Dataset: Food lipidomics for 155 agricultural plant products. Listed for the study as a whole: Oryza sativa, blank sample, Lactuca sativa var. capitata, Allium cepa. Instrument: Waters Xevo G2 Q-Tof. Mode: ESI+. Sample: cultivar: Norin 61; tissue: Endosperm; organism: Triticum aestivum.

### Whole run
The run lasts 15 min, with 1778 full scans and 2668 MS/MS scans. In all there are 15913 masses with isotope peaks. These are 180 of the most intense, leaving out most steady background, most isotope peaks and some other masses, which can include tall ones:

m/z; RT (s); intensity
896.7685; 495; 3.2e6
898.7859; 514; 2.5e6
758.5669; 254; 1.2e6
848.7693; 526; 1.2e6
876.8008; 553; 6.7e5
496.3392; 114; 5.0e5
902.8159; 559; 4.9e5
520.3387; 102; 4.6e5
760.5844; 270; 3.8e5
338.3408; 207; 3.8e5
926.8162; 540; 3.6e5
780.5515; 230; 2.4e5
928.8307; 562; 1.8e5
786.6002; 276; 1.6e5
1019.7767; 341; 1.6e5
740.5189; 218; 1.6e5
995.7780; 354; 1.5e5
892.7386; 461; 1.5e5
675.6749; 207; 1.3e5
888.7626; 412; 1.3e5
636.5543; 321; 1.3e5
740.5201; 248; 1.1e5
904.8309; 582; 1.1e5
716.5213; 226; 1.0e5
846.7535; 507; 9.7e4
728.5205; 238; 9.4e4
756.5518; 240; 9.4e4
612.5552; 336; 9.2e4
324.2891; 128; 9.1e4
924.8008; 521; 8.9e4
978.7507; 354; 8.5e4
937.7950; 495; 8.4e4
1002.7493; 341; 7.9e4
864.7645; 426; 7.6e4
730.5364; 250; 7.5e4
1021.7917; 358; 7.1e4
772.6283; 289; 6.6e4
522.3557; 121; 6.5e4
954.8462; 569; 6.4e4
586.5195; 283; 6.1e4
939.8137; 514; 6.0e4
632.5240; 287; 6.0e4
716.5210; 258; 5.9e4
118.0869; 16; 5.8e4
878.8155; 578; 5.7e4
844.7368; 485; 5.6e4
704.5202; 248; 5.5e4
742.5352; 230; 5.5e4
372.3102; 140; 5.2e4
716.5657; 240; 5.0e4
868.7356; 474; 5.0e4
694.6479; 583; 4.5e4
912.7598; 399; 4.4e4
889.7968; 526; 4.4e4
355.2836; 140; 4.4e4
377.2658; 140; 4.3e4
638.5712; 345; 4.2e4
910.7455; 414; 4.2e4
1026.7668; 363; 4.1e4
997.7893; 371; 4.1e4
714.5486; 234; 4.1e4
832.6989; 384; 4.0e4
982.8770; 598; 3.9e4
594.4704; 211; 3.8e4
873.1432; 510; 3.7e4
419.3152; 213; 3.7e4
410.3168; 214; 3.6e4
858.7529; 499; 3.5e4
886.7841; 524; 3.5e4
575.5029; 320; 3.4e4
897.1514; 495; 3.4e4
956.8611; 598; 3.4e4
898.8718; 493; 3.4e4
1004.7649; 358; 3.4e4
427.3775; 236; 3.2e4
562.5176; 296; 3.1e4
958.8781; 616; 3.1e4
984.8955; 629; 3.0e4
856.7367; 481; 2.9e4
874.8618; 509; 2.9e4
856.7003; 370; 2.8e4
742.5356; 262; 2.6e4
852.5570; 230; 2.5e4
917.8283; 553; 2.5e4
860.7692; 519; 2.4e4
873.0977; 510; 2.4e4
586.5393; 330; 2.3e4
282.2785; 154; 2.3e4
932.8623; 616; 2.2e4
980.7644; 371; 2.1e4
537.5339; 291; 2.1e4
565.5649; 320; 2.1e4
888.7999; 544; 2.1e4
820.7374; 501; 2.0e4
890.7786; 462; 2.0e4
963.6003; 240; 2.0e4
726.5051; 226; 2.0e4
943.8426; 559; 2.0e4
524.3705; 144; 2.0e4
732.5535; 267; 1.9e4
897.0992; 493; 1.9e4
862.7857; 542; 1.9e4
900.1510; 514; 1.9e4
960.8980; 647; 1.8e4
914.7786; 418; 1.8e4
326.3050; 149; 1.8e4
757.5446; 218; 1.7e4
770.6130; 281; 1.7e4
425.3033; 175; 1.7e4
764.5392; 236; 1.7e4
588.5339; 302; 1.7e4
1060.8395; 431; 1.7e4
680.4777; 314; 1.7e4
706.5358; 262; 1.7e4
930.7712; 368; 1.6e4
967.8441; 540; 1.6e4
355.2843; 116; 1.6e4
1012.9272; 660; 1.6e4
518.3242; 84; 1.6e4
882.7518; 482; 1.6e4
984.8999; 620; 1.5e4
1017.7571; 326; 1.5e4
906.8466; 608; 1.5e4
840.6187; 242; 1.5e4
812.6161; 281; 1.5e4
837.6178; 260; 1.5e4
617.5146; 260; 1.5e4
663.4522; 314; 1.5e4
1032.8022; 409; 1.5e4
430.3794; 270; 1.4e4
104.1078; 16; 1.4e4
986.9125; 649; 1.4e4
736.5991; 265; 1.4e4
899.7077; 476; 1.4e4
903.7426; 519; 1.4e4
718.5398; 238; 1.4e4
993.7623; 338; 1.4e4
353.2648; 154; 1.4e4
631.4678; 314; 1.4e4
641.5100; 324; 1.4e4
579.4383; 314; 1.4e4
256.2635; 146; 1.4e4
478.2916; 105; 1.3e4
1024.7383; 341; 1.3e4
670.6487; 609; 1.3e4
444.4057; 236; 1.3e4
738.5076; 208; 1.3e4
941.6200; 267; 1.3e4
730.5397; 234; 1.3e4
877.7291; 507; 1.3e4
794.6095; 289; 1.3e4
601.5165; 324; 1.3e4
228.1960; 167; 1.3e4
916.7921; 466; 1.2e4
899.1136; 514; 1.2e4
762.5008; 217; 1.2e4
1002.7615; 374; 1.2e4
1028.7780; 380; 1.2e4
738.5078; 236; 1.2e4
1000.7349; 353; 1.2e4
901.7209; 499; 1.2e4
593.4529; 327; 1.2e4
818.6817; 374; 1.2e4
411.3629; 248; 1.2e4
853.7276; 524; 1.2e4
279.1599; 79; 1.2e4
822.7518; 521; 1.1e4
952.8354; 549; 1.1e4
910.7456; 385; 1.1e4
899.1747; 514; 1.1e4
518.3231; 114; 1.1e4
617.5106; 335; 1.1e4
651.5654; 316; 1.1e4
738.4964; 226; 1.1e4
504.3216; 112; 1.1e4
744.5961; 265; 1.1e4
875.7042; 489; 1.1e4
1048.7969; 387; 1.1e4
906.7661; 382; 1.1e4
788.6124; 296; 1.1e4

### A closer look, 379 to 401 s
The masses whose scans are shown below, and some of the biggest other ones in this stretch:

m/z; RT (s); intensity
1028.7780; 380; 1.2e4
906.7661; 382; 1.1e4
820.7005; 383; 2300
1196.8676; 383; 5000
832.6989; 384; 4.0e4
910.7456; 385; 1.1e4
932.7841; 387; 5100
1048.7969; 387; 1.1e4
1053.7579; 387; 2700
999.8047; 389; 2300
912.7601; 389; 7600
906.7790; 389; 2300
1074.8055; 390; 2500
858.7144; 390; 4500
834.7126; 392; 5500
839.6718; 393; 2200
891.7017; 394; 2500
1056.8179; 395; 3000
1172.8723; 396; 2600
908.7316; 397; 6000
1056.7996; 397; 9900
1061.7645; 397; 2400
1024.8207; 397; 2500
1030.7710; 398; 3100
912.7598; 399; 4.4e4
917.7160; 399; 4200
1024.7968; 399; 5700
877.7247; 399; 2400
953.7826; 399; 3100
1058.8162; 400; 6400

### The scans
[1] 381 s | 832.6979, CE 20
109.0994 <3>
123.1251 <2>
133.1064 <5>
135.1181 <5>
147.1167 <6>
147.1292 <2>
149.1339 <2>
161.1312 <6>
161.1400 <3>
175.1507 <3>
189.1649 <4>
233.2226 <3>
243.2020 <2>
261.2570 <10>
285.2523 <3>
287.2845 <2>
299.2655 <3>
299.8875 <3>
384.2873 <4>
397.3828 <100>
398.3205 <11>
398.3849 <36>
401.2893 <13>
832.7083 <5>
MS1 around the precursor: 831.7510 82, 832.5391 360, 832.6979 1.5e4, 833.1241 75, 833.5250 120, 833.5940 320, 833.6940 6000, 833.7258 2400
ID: Tentatively Sitoindoside I, CCCCCCCCCCCCCCCC(=O)OCC1OC(OC2CCC3(C)C(=CCC4C3CCC3(C)C(C(C)CCC(CC)C(C)C)CCC43)C2)C(O)C(O)C1O or a related isomer (C51H90O7, [M+NH4]+).
Fragment ions:
- 147.1167: C11H15+
- 189.1649: C14H21+
- 261.2570: C19H33+
- 397.3828: C29H49+
- 398.3205: C27H42O2+•
- 401.2893: C22H41O6+
- 832.7083: C51H94NO7+ precursor

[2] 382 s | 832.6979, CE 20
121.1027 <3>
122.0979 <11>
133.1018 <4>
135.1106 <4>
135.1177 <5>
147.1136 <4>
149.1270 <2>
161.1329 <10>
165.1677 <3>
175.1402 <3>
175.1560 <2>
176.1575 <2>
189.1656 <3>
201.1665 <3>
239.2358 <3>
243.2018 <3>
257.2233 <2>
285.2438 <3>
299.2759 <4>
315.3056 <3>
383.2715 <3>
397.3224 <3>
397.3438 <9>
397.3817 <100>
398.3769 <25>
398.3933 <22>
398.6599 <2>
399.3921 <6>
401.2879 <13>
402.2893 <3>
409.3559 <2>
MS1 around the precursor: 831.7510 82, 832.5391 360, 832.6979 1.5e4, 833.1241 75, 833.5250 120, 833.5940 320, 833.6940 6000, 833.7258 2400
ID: Composition C51H94NO7+; not identified further.
Fragment ions:
- 133.1018: C10H13+
- 135.1177: C10H15+
- 161.1329: C12H17+
- 397.3438: C28H45O+
- 397.3817: C29H49+
- 398.3769: C28H48N+
- 398.3933: C29H50+•
- 401.2879: C22H41O6+

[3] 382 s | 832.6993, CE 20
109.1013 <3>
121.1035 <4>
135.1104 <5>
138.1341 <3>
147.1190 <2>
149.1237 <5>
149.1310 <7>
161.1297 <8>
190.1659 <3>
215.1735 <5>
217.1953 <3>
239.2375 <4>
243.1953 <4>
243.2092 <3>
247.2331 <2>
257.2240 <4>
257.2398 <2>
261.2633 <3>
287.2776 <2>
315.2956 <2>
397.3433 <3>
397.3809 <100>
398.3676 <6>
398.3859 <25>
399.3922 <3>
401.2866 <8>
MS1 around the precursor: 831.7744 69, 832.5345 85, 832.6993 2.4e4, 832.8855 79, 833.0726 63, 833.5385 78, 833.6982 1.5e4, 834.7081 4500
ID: [M+NH4]+ of C51H90O7; probably Sitoindoside I, CCCCCCCCCCCCCCCC(=O)OCC1OC(OC2CCC3(C)C(=CCC4C3CCC3(C)C(C(C)CCC(CC)C(C)C)CCC43)C2)C(O)C(O)C1O or a near isomer.
Fragment ions:
- 239.2375: C16H31O+
- 243.1953: C14H27O3+
- 397.3809: C29H49+
- 401.2866: C29H37O+

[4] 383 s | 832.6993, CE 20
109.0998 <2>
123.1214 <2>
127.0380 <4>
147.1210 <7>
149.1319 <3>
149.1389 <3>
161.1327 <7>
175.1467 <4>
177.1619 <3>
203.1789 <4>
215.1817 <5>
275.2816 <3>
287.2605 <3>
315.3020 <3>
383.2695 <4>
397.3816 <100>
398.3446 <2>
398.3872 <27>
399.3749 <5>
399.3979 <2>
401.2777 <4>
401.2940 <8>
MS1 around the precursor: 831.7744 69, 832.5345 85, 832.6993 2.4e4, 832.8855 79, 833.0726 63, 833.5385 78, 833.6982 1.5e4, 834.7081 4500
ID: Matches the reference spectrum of Sitoindoside I. Formula C51H90O7, ion [M+NH4]+, structure CCCCCCCCCCCCCCCC(=O)OCC1OC(OC2CCC3(C)C(=CCC4C3CCC3(C)C(C(C)CCC(CC)C(C)C)CCC43)C2)C(O)C(O)C1O. Chain isomers are possible.
Fragment ions:
- 127.0380: C6H7O3+
- 149.1319: C11H17+
- 161.1327: C12H17+
- 203.1789: C15H23+
- 397.3816: C29H49+
- 399.3979: C29H51+

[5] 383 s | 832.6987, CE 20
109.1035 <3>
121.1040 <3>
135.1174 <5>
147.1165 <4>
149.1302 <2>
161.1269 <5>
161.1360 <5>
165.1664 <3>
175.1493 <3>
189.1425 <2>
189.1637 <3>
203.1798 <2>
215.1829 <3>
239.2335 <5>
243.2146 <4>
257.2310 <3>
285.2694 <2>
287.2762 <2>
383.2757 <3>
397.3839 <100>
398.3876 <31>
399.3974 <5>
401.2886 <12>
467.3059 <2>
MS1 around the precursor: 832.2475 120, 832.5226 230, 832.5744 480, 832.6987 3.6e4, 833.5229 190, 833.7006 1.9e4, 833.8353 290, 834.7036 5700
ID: Neutral formula C51H90O7 ([M+NH4]+); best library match Sitoindoside I, SMILES C1(COC(=O)CCCCCCCCCCCCCCC)OC(OC2CCC3(C)C(=CCC4C3CCC3(C)C(C(C)CCC(CC)C(C)C)CCC43)C2)C(O)C(O)C1O. Branching and double-bond position are not determined by this spectrum.
Fragment ions:
- 135.1174: C10H15+
- 147.1165: C11H15+
- 175.1493: C13H19+
- 189.1637: C14H21+
- 203.1798: C15H23+
- 383.2757: C29H35+
- 397.3839: C29H49+
- 399.3974: C29H51+
- 401.2886: C22H41O6+

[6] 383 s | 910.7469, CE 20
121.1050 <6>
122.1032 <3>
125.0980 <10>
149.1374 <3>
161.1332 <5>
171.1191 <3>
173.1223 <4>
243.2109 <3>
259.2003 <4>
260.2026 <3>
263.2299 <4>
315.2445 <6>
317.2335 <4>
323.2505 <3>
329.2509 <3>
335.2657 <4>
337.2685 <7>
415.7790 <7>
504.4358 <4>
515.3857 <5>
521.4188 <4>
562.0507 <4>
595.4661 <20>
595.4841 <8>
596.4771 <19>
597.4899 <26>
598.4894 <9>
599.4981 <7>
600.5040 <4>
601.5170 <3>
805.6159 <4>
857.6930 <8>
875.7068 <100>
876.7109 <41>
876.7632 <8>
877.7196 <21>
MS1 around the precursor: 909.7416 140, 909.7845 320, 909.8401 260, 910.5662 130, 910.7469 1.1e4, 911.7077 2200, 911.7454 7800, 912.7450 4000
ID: Composition C57H100NO7+; not identified further. Likely class: Glycerolipids.
Fragment ions:
- 161.1332: C12H17+
- 596.4771: C39H64O4+•
- 597.4899: C39H65O4+
- 875.7068: C57H95O6+ (loss of H2O + NH3)
- 877.7196: C56H95NO6+•

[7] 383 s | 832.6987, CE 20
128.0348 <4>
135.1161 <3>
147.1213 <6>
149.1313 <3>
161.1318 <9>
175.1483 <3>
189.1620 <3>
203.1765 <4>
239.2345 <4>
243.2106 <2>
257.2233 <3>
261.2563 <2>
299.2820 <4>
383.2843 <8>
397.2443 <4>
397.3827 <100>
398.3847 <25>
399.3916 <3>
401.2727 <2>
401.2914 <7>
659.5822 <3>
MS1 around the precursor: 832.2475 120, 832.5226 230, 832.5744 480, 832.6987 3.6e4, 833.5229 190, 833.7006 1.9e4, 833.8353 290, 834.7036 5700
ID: Neutral formula C51H90O7 ([M+NH4]+); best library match Sitoindoside I, SMILES CCCCCCCCCCCCCCCC(=O)OCC1OC(OC2CCC3(C)C(=CCC4C3CCC3(C)C(C(C)CCC(CC)C(C)C)CCC43)C2)C(O)C(O)C1O. Branching and double-bond position are not determined by this spectrum.
Fragment ions:
- 135.1161: C10H15+
- 161.1318: C12H17+
- 175.1483: C13H19+
- 243.2106: C18H27+
- 261.2563: C19H33+
- 397.3827: C29H49+
- 401.2914: C22H41O6+

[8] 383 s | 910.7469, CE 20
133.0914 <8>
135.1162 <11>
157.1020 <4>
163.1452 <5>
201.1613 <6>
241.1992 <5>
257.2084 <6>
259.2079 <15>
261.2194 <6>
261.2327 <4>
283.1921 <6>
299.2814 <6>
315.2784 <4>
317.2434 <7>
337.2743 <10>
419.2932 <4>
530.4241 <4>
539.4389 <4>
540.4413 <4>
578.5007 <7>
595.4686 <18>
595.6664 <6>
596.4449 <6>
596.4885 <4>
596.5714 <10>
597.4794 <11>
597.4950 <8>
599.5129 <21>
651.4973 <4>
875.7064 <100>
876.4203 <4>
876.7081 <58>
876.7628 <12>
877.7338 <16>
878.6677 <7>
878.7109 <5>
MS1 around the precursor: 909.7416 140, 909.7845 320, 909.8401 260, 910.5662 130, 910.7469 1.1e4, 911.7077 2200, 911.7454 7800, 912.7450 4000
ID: Composition C57H100NO7+; not identified further. Likely class: Glycerolipids.
Fragment ions:
- 135.1162: C10H15+
- 157.1020: C12H13+
- 283.1921: C16H27O4+
- 337.2743: C21H37O3+
- 578.5007: C32H68NO7+
- 595.4686: C39H63O4+
- 597.4794: C38H63NO4+•
- 651.4973: C42H67O5+
- 875.7064: C57H95O6+ (loss of H2O + NH3)
- 876.7081: C56H94NO6+

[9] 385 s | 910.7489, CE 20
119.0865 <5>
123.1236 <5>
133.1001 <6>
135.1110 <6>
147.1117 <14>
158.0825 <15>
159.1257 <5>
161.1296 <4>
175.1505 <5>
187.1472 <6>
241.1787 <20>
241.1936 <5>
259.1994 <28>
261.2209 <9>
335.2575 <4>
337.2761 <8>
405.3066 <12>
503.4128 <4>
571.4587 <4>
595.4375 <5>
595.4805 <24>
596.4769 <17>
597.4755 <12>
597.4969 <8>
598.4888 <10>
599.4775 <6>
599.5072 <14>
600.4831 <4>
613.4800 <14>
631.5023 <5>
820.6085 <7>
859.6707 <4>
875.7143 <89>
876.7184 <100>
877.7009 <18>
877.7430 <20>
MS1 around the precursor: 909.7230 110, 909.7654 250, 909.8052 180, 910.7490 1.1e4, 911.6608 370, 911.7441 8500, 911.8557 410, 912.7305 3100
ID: Composition C57H100NO7+; not identified further.
Fragment ions:
- 119.0865: C9H11+
- 133.1001: C10H13+
- 187.1472: C14H19+
- 241.1787: C14H25O3+
- 241.1936: C18H25+
- 261.2209: C18H29O+
- 595.4375: C38H59O5+
- 595.4805: C35H65NO6+•
- 596.4769: C39H64O4+•
- 599.5072: C39H67O4+
- 600.4831: C34H66NO7+
- 613.4800: C39H65O5+
- 875.7143: C57H95O6+ (loss of H2O + NH3)
- 876.7184: C57H96O6+•

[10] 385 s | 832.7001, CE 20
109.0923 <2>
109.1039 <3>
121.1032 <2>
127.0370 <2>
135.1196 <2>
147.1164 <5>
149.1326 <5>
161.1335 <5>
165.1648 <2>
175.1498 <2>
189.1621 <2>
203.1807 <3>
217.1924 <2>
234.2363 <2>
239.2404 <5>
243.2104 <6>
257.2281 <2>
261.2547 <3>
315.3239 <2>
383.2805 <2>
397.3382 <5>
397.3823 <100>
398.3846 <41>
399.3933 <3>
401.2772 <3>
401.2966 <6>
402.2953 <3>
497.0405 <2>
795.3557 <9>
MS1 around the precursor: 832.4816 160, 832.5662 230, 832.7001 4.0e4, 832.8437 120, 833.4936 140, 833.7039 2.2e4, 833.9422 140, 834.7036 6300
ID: Putatively Sitoindoside I (C51H90O7, [M+NH4]+): CCCCCCCCCCCCCCCC(=O)OCC1OC(OC2CCC3(C)C(=CCC4C3CCC3(C)C(C(C)CCC(CC)C(C)C)CCC43)C2)C(O)C(O)C1O Chain, branch and double-bond positions are not determined.
Fragment ions:
- 147.1164: C11H15+
- 149.1326: C11H17+
- 161.1335: C12H17+
- 165.1648: C12H21+
- 203.1807: C15H23+
- 243.2104: C18H27+
- 257.2281: C19H29+
- 383.2805: C22H39O5+
- 397.3823: C29H49+

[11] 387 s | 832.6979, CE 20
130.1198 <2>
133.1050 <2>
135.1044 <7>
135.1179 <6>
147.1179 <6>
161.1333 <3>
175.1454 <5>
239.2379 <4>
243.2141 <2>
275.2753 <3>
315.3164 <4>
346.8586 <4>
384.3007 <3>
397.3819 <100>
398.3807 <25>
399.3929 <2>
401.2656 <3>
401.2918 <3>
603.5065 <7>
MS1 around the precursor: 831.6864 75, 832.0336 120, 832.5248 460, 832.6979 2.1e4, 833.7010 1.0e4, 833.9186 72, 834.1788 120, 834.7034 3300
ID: Composition C51H94NO7+; not identified further.
Fragment ions:
- 135.1179: C10H15+
- 147.1179: C11H15+
- 397.3819: C29H49+
- 398.3807: C28H48N+

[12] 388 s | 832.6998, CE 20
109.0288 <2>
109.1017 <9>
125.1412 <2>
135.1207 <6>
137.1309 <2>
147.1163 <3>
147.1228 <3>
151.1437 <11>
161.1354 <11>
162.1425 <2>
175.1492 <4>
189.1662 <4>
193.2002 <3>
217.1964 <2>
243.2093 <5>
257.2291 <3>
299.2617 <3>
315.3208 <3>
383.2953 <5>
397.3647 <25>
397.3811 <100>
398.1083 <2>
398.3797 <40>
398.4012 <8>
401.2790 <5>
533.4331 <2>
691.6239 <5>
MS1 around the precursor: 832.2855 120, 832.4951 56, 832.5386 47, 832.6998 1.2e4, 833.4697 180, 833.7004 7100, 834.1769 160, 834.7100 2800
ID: Composition C51H94NO7+; not identified further.
Fragment ions:
- 109.1017: C8H13+
- 175.1492: C13H19+
- 243.2093: C18H27+
- 383.2953: C26H39O2+
- 397.3811: C29H49+
- 398.3797: C28H48N+
- 398.4012: C25H52NO2+
- 691.6239: C44H83O5+

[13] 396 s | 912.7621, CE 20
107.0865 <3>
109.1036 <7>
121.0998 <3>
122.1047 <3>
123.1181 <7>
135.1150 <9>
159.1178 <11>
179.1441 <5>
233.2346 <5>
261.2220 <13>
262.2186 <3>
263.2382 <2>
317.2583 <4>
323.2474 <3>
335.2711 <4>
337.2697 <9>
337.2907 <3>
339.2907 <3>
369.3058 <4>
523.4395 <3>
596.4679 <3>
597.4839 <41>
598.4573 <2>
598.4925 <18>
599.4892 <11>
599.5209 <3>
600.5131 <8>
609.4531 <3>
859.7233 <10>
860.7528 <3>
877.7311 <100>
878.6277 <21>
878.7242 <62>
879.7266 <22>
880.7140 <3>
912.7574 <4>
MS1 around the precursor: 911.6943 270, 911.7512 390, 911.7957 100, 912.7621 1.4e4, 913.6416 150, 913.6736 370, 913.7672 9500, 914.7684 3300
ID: Composition C57H102NO7+; not identified further.
Fragment ions:
- 159.1178: C12H15+
- 179.1441: C12H19O+
- 261.2220: C18H29O+
- 597.4839: C39H65O4+
- 598.4925: C39H66O4+•
- 599.4892: C35H67O7+
- 859.7233: C57H95O5+ (loss of 2 H2O + NH3)
- 877.7311: C57H97O6+ (loss of H2O + NH3)
- 878.7242: C56H96NO6+
- 912.7574: C57H102NO7+ precursor

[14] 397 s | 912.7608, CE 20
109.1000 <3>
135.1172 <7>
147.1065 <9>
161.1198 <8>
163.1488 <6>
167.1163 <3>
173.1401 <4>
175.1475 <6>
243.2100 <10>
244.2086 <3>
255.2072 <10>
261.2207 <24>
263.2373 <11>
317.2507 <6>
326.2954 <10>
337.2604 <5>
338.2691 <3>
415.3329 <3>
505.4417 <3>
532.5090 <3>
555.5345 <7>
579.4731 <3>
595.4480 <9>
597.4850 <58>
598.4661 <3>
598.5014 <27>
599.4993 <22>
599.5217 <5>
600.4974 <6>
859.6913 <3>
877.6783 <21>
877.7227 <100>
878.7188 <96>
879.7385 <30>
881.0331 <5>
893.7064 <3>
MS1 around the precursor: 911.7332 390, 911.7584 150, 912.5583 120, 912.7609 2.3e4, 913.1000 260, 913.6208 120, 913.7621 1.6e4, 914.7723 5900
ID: Composition C57H102NO7+; not identified further.
Fragment ions:
- 135.1172: C10H15+
- 163.1488: C12H19+
- 175.1475: C13H19+
- 243.2100: C18H27+
- 261.2207: C18H29O+
- 263.2373: C18H31O+
- 326.2954: C24H38+•
- 337.2604: C17H37O6+
- 555.5345: C35H71O4+
- 597.4850: C39H65O4+
- 598.5014: C35H68NO6+
- 599.4993: C39H67O4+
- 599.5217: C36H71O6+
- 600.4974: C38H66NO4+
- 877.7227: C57H97O6+ (loss of H2O + NH3)
- 878.7188: C56H96NO6+

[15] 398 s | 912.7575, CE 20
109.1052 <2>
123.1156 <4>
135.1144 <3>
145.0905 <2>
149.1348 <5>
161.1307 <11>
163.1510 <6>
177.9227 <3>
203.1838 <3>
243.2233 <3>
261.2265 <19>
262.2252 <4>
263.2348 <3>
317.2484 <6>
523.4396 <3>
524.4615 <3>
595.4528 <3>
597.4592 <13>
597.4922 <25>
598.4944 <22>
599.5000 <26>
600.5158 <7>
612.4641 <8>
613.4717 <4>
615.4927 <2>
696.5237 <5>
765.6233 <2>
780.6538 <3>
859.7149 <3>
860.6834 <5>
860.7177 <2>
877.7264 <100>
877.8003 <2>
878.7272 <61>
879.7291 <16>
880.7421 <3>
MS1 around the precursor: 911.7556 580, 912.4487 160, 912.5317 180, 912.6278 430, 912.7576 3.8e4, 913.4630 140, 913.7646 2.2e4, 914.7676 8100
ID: Composition C57H102NO7+; not identified further.
Fragment ions:
- 317.2484: C21H33O2+
- 597.4592: C34H63NO7+•
- 598.4944: C39H66O4+•
- 599.5000: C39H67O4+
- 600.5158: C35H70NO6+
- 612.4641: C38H62NO5+
- 877.7264: C57H97O6+ (loss of H2O + NH3)
- 878.7272: C56H96NO6+

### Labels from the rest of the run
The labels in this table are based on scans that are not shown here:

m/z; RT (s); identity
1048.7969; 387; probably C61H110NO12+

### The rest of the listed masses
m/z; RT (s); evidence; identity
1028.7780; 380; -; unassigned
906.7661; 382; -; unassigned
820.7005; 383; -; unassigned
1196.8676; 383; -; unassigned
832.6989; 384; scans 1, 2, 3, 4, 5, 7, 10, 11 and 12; likely Sitoindoside I or an isomer, C51H90O7 [M+NH4]+
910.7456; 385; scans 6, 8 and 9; C57H100NO7+
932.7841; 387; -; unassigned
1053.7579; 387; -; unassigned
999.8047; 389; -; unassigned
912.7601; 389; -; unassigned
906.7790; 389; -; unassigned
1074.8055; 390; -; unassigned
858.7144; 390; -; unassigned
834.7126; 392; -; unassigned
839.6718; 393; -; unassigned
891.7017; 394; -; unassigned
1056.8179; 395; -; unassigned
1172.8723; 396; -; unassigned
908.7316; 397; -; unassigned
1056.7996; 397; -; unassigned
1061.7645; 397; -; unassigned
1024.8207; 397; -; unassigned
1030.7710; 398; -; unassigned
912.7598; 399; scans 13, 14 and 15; C57H102NO7+, which with 917.7160 and 877.7247 fits [M+NH4]+ of C57H98O7
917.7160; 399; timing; probably [M+Na]+ of the molecule that gives 912.7598 (C57H98O7)
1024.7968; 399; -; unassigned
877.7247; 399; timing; probably [M+H-H2O]+ of the molecule that gives 912.7598 (C57H98O7)
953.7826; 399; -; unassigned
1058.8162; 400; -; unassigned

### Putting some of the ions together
- At 399 s, 3 masses probably come from one molecule, C57H98O7: 912.7598 [M+NH4]+, 917.7160 [M+Na]+ and 877.7247 [M+H-H2O]+.